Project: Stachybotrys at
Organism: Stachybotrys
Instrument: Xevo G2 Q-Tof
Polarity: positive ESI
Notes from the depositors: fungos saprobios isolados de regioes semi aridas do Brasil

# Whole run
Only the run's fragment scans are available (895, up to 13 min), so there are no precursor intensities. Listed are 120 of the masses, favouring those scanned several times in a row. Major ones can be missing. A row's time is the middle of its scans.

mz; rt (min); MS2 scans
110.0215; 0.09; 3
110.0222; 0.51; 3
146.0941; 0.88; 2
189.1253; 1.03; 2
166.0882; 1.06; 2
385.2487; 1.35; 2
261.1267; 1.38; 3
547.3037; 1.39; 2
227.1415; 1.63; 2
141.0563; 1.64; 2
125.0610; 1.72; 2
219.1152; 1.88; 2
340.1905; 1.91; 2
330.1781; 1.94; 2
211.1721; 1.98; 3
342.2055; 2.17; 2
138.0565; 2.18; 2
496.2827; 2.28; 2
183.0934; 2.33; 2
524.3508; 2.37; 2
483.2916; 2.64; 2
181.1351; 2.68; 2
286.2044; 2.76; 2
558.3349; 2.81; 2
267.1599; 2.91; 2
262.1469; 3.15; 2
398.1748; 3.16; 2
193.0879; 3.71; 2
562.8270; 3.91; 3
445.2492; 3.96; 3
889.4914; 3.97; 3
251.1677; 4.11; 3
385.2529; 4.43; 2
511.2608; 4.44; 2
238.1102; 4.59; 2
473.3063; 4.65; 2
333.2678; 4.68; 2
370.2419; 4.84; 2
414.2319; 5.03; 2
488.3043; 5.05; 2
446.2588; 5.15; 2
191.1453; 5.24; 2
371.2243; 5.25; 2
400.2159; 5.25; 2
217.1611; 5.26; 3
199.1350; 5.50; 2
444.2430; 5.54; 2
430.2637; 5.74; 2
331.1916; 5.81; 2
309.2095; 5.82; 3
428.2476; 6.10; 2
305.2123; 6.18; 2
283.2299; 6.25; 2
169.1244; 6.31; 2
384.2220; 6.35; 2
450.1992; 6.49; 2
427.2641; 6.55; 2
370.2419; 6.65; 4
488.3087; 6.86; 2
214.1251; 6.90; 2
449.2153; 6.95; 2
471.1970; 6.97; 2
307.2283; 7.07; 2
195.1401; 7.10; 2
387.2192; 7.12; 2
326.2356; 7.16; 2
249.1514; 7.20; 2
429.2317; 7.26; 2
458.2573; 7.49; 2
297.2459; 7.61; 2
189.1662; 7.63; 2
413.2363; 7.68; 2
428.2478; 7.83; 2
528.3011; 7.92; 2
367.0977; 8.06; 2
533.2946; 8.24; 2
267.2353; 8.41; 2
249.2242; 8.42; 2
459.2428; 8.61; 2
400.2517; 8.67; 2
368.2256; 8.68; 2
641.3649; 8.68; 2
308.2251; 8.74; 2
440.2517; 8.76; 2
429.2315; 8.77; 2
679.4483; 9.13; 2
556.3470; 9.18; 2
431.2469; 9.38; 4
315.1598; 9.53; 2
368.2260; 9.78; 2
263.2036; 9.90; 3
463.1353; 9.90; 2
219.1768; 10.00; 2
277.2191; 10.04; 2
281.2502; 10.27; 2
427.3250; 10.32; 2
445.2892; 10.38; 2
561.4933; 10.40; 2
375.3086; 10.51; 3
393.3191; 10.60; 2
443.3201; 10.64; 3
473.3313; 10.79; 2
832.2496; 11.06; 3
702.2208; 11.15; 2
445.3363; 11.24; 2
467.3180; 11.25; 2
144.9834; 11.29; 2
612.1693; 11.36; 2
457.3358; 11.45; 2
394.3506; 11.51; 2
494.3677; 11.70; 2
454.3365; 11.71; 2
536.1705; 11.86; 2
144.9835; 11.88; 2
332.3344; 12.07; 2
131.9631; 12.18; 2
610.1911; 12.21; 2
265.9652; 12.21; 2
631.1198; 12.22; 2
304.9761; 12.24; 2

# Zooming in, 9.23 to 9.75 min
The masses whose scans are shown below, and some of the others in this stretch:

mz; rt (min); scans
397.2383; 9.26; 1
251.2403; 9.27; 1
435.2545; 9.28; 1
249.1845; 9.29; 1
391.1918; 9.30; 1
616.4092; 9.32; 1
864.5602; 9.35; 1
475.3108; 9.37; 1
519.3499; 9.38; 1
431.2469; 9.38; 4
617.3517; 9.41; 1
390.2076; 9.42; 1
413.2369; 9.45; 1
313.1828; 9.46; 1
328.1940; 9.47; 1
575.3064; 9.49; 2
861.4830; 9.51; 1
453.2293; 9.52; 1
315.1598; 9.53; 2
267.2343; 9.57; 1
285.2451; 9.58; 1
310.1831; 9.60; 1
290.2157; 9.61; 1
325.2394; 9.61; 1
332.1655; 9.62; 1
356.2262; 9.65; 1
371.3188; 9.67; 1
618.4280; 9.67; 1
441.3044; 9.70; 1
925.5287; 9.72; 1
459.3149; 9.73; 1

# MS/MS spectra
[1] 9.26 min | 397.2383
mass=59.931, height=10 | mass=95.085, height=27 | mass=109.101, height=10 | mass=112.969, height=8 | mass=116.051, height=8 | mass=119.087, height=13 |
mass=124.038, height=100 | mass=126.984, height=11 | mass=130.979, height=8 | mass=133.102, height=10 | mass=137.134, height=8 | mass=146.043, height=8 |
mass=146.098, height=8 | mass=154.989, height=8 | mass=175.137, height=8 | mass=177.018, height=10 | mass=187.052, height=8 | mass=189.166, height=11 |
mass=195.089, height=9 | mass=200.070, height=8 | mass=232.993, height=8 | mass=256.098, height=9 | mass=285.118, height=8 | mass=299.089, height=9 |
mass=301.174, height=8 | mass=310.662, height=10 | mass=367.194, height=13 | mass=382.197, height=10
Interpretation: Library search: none. No formula scored well. Fragments with one fitting formula: 133.102 C10H13+, 109.101 C8H13+, 95.085 C7H11+.

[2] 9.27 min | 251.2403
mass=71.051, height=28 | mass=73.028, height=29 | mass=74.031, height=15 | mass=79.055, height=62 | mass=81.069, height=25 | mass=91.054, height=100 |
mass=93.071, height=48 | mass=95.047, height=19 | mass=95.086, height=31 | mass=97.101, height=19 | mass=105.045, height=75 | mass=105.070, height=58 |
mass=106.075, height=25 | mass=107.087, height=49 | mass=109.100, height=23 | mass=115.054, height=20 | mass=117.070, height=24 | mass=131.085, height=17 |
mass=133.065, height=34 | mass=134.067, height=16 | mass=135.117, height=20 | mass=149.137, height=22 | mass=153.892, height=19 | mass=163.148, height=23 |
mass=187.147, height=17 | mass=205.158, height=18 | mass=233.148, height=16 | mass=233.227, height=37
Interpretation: Best ion formula, uncertain: C17H31O+.

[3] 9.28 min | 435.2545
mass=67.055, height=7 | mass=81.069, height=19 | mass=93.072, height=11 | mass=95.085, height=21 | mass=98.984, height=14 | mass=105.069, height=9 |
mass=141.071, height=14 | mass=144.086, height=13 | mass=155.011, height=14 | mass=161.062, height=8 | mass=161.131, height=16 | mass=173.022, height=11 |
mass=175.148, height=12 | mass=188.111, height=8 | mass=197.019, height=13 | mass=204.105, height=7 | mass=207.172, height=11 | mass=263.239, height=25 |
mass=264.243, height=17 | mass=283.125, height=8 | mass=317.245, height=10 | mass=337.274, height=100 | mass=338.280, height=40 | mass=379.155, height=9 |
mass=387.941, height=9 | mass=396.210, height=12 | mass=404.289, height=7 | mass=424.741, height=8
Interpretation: Likely the lipid LPA 18:2 (C21H39O7P, [M+H]+). Estimated probability 0.75.
Peak formulas, by exact mass:
- 337.274: C21H37O3+
- 175.148: C13H19+
- 161.131: C12H17+
- 155.011: C3H8O5P+
- 105.069: C8H9+
- 98.984: H4O4P+
- 95.085: C7H11+
- 81.069: C6H9+

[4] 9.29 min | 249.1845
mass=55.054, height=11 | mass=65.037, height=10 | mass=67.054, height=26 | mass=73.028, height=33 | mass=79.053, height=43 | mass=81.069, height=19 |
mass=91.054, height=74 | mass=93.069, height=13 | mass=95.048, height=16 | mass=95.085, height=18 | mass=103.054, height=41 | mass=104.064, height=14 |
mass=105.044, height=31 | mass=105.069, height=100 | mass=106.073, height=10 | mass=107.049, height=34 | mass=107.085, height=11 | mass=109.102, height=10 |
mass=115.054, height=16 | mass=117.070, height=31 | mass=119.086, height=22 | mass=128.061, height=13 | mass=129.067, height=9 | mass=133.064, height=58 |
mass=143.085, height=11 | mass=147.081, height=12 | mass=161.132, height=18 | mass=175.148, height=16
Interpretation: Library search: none. Formula candidates: C14H26NaO2+, score 0.12. Fragments with one fitting formula: 161.132 C12H17+, 119.086 C9H11+, 117.070 C9H9+, 107.085 C8H11+, 105.069 C8H9+, 103.054 C8H7+, 95.085 C7H11+, 93.069 C7H9+, 91.054 C7H7+, 79.053 C6H7+, 73.028 C3H5O2+, 67.054 C5H7+, 55.054 C4H7+. Commonly read as 91.054 (benzyl or tropylium), though other structures fit.

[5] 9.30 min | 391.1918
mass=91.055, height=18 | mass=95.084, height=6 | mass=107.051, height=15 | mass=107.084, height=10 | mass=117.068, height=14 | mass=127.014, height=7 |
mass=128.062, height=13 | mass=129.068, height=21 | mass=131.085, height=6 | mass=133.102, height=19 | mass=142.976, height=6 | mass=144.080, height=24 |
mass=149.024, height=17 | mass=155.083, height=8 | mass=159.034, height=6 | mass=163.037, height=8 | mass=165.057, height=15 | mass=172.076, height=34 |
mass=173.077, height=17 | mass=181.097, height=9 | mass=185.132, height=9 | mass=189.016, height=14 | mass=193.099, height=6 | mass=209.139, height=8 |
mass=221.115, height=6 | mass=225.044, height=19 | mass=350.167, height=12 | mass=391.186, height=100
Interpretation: Ion formula C23H28NaO4+; adduct and structure open. Another ion of the same compound would help confirm this.

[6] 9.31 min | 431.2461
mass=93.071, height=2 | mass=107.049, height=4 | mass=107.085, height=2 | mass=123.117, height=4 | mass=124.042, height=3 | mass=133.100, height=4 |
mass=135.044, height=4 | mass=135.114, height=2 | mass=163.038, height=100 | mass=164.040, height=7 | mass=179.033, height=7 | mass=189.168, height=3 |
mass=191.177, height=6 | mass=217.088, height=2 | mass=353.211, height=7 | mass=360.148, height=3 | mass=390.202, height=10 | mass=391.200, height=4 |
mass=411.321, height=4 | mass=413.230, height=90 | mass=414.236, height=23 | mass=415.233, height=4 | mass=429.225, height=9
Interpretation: [M+H]+ of C25H34O6; probably Stachybotrysin B, CC(=O)OC1CCC2(C)C(CCC(C)C23Cc2c(O)cc(CO)c(C=O)c2O3)C1(C)C or a near isomer. Estimated probability 0.73.
Peak formulas, by exact mass:
- 413.230: C25H33O5+
- 353.211: C23H29O3+
- 179.033: C9H7O4+
- 163.038: C9H7O3+
- 135.044: C8H7O2+
- 133.100: C10H13+
- 123.117: C9H15+
Possible structures for C25H34O6 [M+H]+ (probability):
- Stachybotrysin B, CC(=O)OC1CCC2(C)C(CCC(C)C23Cc2c(O)cc(CO)c(C=O)c2O3)C1(C)C, p=0.24
- Myrothecisin C, CC(=O)OC1CC=C2C(CCC(C)C2(C)Cc2c(O)cc(CO)c(C=O)c2O)C1(C)C, p=0.06
- Hongoquercin B, CC(=O)OC1CCC2(C)C3Cc4c(cc(C)c(C(=O)O)c4O)OC3(C)CCC2C1(C)C, p=0.04
- CC(=O)OC1CCC2(C)C(CCC(C)C23Cc2c(cc(CO)c(C=O)c2O)O3)C1(C)C (in silico), p=0.03
- none of these, p=0.63

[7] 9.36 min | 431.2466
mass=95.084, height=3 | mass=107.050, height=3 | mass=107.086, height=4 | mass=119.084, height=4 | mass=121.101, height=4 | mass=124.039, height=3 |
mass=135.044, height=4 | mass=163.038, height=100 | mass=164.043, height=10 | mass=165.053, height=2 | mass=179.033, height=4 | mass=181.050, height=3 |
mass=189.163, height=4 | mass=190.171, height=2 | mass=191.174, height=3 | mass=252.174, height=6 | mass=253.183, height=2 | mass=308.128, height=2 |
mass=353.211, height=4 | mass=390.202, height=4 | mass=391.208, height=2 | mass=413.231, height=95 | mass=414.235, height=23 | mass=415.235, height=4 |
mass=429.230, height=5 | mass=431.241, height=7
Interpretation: [M+H]+ of C25H34O6; probably Stachybotrysin B, CC(=O)OC1CCC2(C)C(CCC(C)C23Cc2c(O)cc(CO)c(C=O)c2O3)C1(C)C or a near isomer. Estimated probability 0.73.
Peak formulas, by exact mass:
- 431.241: C25H35O6+ precursor
- 413.231: C25H33O5+
- 353.211: C23H29O3+
- 189.163: C14H21+
- 163.038: C9H7O3+
- 135.044: C8H7O2+
Possible structures for C25H34O6 [M+H]+ (probability):
- Stachybotrysin B, CC(=O)OC1CCC2(C)C(CCC(C)C23Cc2c(O)cc(CO)c(C=O)c2O3)C1(C)C, p=0.25
- Myrothecisin C, CC(=O)OC1CC=C2C(CCC(C)C2(C)Cc2c(O)cc(CO)c(C=O)c2O)C1(C)C, p=0.06
- Hongoquercin B, CC(=O)OC1CCC2(C)C3Cc4c(cc(C)c(C(=O)O)c4O)OC3(C)CCC2C1(C)C, p=0.04
- CC(=O)OC1CCC2(C)C(CCC(C)C23Cc2c(cc(CO)c(C=O)c2O)O3)C1(C)C (in silico), p=0.03
- none of these, p=0.62

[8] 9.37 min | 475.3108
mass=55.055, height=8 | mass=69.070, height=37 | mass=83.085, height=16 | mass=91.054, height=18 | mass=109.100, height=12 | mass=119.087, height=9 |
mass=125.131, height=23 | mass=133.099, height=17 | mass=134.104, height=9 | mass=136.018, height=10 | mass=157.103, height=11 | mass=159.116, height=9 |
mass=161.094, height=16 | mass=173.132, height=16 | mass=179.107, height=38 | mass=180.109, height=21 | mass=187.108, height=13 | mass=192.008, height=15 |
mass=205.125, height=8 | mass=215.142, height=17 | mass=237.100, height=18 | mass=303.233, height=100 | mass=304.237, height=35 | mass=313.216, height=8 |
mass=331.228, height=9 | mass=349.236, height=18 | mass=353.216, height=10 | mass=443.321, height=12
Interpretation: Best ion formula, uncertain: C28H43O6+. Estimated probability 0.60.
Peak formulas, by exact mass:
- 349.236: C21H33O4+
- 331.228: C21H31O3+
- 313.216: C21H29O2+
- 303.233: C20H31O2+
- 215.142: C15H19O+
- 179.107: C11H15O2+
- 173.132: C13H17+
- 159.116: C12H15+
- 125.131: C9H17+
- 91.054: C7H7+
- 83.085: C6H11+
- 69.070: C5H9+
- 55.055: C4H7+

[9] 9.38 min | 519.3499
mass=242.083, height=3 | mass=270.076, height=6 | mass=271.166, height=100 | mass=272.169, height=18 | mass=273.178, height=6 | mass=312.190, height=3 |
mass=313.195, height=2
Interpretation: Best ion formula, uncertain: C32H48NaO4+. Estimated probability 0.54.
Peak formulas, by exact mass:
- 271.166: C16H24NaO2+

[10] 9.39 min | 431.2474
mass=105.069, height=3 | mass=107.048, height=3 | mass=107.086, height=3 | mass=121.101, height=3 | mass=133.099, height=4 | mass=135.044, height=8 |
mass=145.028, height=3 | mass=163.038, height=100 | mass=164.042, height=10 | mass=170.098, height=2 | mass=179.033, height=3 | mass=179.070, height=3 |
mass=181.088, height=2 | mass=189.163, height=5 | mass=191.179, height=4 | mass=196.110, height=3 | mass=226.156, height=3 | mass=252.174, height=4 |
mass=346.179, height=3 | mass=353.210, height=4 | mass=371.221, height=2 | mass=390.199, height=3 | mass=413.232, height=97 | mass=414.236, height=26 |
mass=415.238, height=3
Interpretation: [M+H]+ of C25H34O6; probably Stachybotrysin B, CC(=O)OC1CCC2(C)C(CCC(C)C23Cc2c(O)cc(CO)c(C=O)c2O3)C1(C)C or a near isomer. Estimated probability 0.74.
Peak formulas, by exact mass:
- 413.232: C25H33O5+
- 191.179: C14H23+
- 189.163: C14H21+
- 163.038: C9H7O3+
- 135.044: C8H7O2+
Possible structures for C25H34O6 [M+H]+ (probability):
- Stachybotrysin B, CC(=O)OC1CCC2(C)C(CCC(C)C23Cc2c(O)cc(CO)c(C=O)c2O3)C1(C)C, p=0.25
- Myrothecisin C, CC(=O)OC1CC=C2C(CCC(C)C2(C)Cc2c(O)cc(CO)c(C=O)c2O)C1(C)C, p=0.06
- Hongoquercin B, CC(=O)OC1CCC2(C)C3Cc4c(cc(C)c(C(=O)O)c4O)OC3(C)CCC2C1(C)C, p=0.04
- CC(=O)OC1CCC2(C)C(CCC(C)C23Cc2c(cc(CO)c(C=O)c2O)O3)C1(C)C (in silico), p=0.03
- none of these, p=0.62

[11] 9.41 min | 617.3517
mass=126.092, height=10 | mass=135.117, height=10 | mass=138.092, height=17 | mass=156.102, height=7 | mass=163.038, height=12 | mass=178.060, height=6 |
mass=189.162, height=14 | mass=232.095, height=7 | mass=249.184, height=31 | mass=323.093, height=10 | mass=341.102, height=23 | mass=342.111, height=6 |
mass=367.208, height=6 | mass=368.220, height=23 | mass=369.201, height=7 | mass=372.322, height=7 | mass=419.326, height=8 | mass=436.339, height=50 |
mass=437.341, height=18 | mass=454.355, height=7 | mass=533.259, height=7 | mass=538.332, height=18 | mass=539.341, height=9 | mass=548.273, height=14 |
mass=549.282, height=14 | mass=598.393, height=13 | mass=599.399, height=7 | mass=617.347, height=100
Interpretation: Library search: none. No formula scored well. Mass differences fit C5H8 to 549.282. Fragments with one fitting formula: 138.092 C8H12NO+, 135.117 C10H15+, 126.092 C7H12NO+.

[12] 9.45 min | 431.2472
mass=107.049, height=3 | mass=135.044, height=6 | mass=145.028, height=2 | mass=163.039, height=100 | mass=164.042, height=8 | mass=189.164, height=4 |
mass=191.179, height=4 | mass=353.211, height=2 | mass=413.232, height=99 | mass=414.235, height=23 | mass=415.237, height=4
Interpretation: [M+H]+ of C25H34O6; probably Stachybotrysin B, CC(=O)OC1CCC2(C)C(CCC(C)C23Cc2c(O)cc(CO)c(C=O)c2O3)C1(C)C or a near isomer. Estimated probability 0.74.
Peak formulas, by exact mass:
- 413.232: C25H33O5+
- 189.164: C14H21+
- 163.039: C9H7O3+
- 135.044: C8H7O2+
Possible structures for C25H34O6 [M+H]+ (probability):
- Stachybotrysin B, CC(=O)OC1CCC2(C)C(CCC(C)C23Cc2c(O)cc(CO)c(C=O)c2O3)C1(C)C, p=0.25
- Myrothecisin C, CC(=O)OC1CC=C2C(CCC(C)C2(C)Cc2c(O)cc(CO)c(C=O)c2O)C1(C)C, p=0.06
- Hongoquercin B, CC(=O)OC1CCC2(C)C3Cc4c(cc(C)c(C(=O)O)c4O)OC3(C)CCC2C1(C)C, p=0.04
- CC(=O)OC1CCC2(C)C(CCC(C)C23Cc2c(cc(CO)c(C=O)c2O)O3)C1(C)C (in silico), p=0.03
- none of these, p=0.62

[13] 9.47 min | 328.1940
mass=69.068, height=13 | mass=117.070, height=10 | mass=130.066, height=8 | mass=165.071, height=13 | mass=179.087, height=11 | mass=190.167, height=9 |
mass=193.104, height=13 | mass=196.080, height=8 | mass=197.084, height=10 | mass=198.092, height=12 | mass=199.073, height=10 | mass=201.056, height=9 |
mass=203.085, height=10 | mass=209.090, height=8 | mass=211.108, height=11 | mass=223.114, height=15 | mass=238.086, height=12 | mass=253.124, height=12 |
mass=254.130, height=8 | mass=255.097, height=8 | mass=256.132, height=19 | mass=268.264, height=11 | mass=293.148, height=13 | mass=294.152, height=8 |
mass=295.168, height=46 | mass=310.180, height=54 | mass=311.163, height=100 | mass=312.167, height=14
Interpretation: Ion formula C20H26NO3+; adduct and structure open. Estimated probability 0.99.
Peak formulas, by exact mass:
- 311.163: C20H23O3+
- 310.180: C20H24NO2+
- 256.132: C16H18NO2+
- 198.092: C13H12NO+
- 130.066: C9H8N+
- 117.070: C9H9+

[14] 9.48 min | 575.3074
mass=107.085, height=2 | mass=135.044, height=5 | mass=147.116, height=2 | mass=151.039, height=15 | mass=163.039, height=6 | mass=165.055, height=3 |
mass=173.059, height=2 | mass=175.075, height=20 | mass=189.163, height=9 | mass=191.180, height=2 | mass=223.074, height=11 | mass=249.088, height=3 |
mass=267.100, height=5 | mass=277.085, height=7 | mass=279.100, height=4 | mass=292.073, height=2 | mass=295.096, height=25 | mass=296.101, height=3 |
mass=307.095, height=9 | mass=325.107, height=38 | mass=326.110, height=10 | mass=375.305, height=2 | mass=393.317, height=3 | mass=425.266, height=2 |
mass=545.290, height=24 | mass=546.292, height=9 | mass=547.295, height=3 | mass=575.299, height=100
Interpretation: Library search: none. No formula scored well. Mass differences fit CH2O to 545.290. Fragments with one fitting formula: 147.116 C11H15+, 107.085 C8H11+.

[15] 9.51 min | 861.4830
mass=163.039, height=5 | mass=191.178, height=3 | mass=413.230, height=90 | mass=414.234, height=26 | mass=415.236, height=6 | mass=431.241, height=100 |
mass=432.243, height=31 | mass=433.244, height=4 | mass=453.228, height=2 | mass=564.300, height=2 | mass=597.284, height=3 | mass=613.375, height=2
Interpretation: Tentatively Stachybotrysin B, CC(=O)OC1CCC2(C)C(CCC(C)C23Cc2c(O)cc(CO)c(C=O)c2O3)C1(C)C or a related isomer (C25H34O6, [2M+H]+). Another ion of the same compound would help confirm this. Estimated probability 0.53.
Peak formulas, by exact mass:
- 431.241: C25H35O6+
- 413.230: C25H33O5+
- 163.039: C9H7O3+

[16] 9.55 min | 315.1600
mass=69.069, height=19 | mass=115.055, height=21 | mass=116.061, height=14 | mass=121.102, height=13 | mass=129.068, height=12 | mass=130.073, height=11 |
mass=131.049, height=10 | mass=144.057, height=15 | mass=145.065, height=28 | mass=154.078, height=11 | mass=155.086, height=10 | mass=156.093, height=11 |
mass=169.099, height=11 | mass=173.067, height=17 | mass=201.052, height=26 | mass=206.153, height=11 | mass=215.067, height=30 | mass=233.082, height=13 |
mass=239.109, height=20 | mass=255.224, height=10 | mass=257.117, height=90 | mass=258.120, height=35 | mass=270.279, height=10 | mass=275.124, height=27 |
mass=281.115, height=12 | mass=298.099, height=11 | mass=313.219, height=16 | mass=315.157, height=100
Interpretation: Best ion formula, uncertain: C17H24NaO4+. A better scan would help confirm this. Estimated probability 0.61.
Peak formulas, by exact mass:
- 315.157: C17H24NaO4+ precursor
- 275.124: C14H20NaO4+
- 215.067: C11H12NaO3+
- 201.052: C10H10NaO3+
- 156.093: C12H12+•
- 155.086: C12H11+
- 154.078: C12H10+•
- 145.065: C10H9O+
- 144.057: C10H8O+•
- 131.049: C9H7O+
- 121.102: C9H13+
- 116.061: C9H8+•
- 69.069: C5H9+

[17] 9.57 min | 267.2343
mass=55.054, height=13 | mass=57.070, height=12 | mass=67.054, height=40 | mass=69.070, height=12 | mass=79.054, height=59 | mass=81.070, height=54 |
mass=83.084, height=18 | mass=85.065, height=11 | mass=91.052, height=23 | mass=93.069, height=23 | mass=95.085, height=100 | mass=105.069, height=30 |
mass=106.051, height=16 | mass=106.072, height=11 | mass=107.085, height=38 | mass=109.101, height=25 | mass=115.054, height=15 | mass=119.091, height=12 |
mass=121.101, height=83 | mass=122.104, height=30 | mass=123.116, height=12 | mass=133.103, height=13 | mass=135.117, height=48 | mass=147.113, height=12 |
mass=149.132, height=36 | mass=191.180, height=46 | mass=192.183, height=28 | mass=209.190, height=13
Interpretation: Ion C17H31O2+, likely [M+H]+ of C17H30O2; structure open. Estimated probability 0.84.
Peak formulas, by exact mass:
- 209.190: C14H25O+
- 191.180: C14H23+
- 149.132: C11H17+
- 135.117: C10H15+
- 123.116: C9H15+
- 121.101: C9H13+
- 109.101: C8H13+
- 107.085: C8H11+
- 105.069: C8H9+
- 95.085: C7H11+
- 93.069: C7H9+
- 85.065: C5H9O+
- 83.084: C6H11+
- 81.070: C6H9+
- 79.054: C6H7+
- 69.070: C5H9+
- 67.054: C5H7+
- 57.070: C4H9+
- 55.054: C4H7+
Possible structures for C17H30O2 [M+H]+ (probability):
- CC(=O)CC1C(C)(O)CCC2C(C)(C)CCCC21C, p=0.19
- CC1(O)CC2C(C)(CCC3C(C)(C)CCCC32C)O1, p=0.03
- none of these, p=0.78

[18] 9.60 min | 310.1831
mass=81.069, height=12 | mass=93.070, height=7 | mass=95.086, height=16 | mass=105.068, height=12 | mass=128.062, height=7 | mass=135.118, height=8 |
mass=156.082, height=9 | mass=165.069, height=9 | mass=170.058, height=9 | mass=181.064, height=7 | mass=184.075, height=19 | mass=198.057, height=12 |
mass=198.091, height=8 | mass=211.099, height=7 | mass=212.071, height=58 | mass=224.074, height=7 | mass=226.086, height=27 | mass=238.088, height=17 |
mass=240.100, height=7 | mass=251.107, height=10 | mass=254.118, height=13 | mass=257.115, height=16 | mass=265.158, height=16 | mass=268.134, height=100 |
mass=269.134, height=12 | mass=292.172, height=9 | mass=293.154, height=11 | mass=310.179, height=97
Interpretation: Ion formula C20H24NO2+; adduct and structure open. Estimated probability 0.90.
Peak formulas, by exact mass:
- 310.179: C20H24NO2+ precursor
- 293.154: C20H21O2+
- 268.134: C17H18NO2+
- 265.158: C19H21O+
- 254.118: C16H16NO2+
- 251.107: C17H15O2+
- 240.100: C15H14NO2+
- 226.086: C14H12NO2+
- 212.071: C13H10NO2+
- 198.091: C13H12NO+
- 184.075: C12H10NO+
- 181.064: C13H9O+
- 165.069: C13H9+
- 95.086: C7H11+
- 93.070: C7H9+
- 81.069: C6H9+

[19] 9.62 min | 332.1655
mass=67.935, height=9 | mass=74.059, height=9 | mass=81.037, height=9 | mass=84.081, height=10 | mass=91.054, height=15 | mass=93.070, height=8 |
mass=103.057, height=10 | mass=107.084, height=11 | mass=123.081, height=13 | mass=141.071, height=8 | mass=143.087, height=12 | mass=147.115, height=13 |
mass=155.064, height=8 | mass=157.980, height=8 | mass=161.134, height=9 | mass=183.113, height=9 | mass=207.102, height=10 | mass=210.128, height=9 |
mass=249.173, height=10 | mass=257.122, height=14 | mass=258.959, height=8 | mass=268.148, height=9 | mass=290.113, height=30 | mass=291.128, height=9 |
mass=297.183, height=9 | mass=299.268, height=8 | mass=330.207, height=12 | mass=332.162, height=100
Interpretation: Best ion formula, uncertain: C20H23NNaO2+. Another ion of the same compound would help confirm this.

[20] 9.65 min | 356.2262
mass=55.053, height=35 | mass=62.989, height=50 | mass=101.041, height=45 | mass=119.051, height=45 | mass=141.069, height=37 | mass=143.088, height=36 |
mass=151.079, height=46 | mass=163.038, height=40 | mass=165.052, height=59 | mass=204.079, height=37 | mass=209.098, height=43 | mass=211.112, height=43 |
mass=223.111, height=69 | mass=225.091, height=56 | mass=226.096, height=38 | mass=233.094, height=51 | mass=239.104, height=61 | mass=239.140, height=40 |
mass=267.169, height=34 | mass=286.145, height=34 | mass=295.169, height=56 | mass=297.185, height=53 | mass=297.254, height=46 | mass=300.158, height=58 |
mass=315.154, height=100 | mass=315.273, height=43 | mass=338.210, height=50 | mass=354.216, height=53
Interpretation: Best ion formula, uncertain: C22H30NO3+.

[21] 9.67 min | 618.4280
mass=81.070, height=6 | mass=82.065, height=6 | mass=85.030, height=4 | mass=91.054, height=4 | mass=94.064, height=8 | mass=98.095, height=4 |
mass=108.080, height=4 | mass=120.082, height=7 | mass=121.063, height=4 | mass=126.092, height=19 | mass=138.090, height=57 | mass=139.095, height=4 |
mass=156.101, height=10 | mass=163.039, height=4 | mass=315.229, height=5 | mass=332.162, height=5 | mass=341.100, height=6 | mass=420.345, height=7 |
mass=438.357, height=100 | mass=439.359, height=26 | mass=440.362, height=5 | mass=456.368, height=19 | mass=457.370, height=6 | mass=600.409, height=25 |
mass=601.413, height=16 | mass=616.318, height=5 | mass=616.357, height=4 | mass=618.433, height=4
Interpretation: Likely the lipid HexCer 26:2;O4 (C32H59NO10, [M+H]+). Estimated probability 0.78.
Peak formulas, by exact mass:
- 600.409: C32H58NO9+
- 456.368: C26H50NO5+
- 438.357: C26H48NO4+
- 420.345: C26H46NO3+
- 332.162: C22H22NO2+
- 315.229: C21H31O2+
- 156.101: C8H14NO2+
- 138.090: C8H12NO+
- 126.092: C7H12NO+
- 98.095: C6H12N+
- 94.064: C6H8N+
- 82.065: C5H8N+
- 81.070: C6H9+

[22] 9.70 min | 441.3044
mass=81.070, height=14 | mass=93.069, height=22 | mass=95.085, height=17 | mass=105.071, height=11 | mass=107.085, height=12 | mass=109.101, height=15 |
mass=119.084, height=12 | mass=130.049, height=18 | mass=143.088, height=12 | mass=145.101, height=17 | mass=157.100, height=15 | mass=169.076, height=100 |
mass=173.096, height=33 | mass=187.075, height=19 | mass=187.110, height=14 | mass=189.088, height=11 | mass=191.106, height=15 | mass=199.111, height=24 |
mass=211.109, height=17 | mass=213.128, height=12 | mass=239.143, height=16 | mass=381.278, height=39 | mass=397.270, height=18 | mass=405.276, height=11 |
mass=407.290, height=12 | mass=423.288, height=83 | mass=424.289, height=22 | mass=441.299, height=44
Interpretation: Ion formula C28H41O4+; adduct and structure open. Estimated probability 1.00.
Peak formulas, by exact mass:
- 441.299: C28H41O4+ precursor
- 423.288: C28H39O3+
- 405.276: C28H37O2+
- 381.278: C26H37O2+
- 239.143: C17H19O+
- 213.128: C15H17O+
- 199.111: C14H15O+
- 191.106: C12H15O2+
- 187.110: C13H15O+
- 187.075: C12H11O2+
- 173.096: C12H13O+
- 157.100: C12H13+
- 145.101: C11H13+
- 119.084: C9H11+
- 109.101: C8H13+
- 107.085: C8H11+
- 95.085: C7H11+
- 93.069: C7H9+
- 81.070: C6H9+

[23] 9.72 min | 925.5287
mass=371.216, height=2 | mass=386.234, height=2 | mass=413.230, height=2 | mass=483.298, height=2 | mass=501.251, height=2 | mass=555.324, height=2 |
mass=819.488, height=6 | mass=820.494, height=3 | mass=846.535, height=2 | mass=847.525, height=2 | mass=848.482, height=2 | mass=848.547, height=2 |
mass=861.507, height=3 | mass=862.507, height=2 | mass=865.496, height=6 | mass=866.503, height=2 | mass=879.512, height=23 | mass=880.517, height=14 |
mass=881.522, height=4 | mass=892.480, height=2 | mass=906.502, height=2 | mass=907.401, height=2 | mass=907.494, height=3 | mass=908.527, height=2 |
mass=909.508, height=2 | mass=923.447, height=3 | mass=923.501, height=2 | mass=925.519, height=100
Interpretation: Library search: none. No formula scored well. Mass differences fit CH2O2 to 879.512, C2H4O2 to 865.496.

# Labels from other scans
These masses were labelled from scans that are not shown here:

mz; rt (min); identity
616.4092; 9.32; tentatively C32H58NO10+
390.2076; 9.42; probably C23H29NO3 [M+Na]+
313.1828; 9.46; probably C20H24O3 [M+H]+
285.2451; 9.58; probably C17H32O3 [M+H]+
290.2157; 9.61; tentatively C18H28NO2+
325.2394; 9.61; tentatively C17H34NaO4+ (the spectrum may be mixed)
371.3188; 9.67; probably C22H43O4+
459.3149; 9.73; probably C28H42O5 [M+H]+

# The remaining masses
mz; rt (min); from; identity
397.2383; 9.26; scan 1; no label
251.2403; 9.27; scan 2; tentatively C17H31O+
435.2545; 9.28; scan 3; likely LPA 18:2, C21H39O7P [M+H]+
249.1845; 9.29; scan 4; no label
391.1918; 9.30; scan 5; probably C23H28NaO4+
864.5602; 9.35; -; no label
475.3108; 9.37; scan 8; tentatively C28H43O6+
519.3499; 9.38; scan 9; tentatively C32H48NaO4+
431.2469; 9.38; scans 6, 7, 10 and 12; likely Stachybotrysin B or an isomer, C25H34O6 [M+H]+
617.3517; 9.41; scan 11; no label
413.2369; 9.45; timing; probably [M+H-H2O]+ of the molecule that gives 431.2469 (likely Stachybotrysin B or an isomer)
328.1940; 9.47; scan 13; C20H26NO3+
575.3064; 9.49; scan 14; no label
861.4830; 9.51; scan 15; tentatively Stachybotrysin B or an isomer, C25H34O6 [2M+H]+
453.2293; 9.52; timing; probably [M+Na]+ of the molecule that gives 861.4830 (tentatively Stachybotrysin B or an isomer)
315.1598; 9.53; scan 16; tentatively C17H24NaO4+
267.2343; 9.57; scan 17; probably C17H30O2 [M+H]+
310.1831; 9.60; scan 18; C20H24NO2+
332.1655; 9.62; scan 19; tentatively C20H23NNaO2+
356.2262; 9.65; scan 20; tentatively C22H30NO3+
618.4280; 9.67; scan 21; likely HexCer 26:2;O4, C32H59NO10 [M+H]+
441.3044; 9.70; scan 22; C28H41O4+
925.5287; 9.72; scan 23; no label

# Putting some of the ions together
- At 9.38 min, 2 masses probably come from one molecule, likely Stachybotrysin B or an isomer (C25H34O6): 431.2469 [M+H]+ and 413.2369 [M+H-H2O]+.
- At 9.51 min, 2 masses probably come from one molecule, tentatively Stachybotrysin B or an isomer (C25H34O6): 861.4830 [2M+H]+ and 453.2293 [M+Na]+.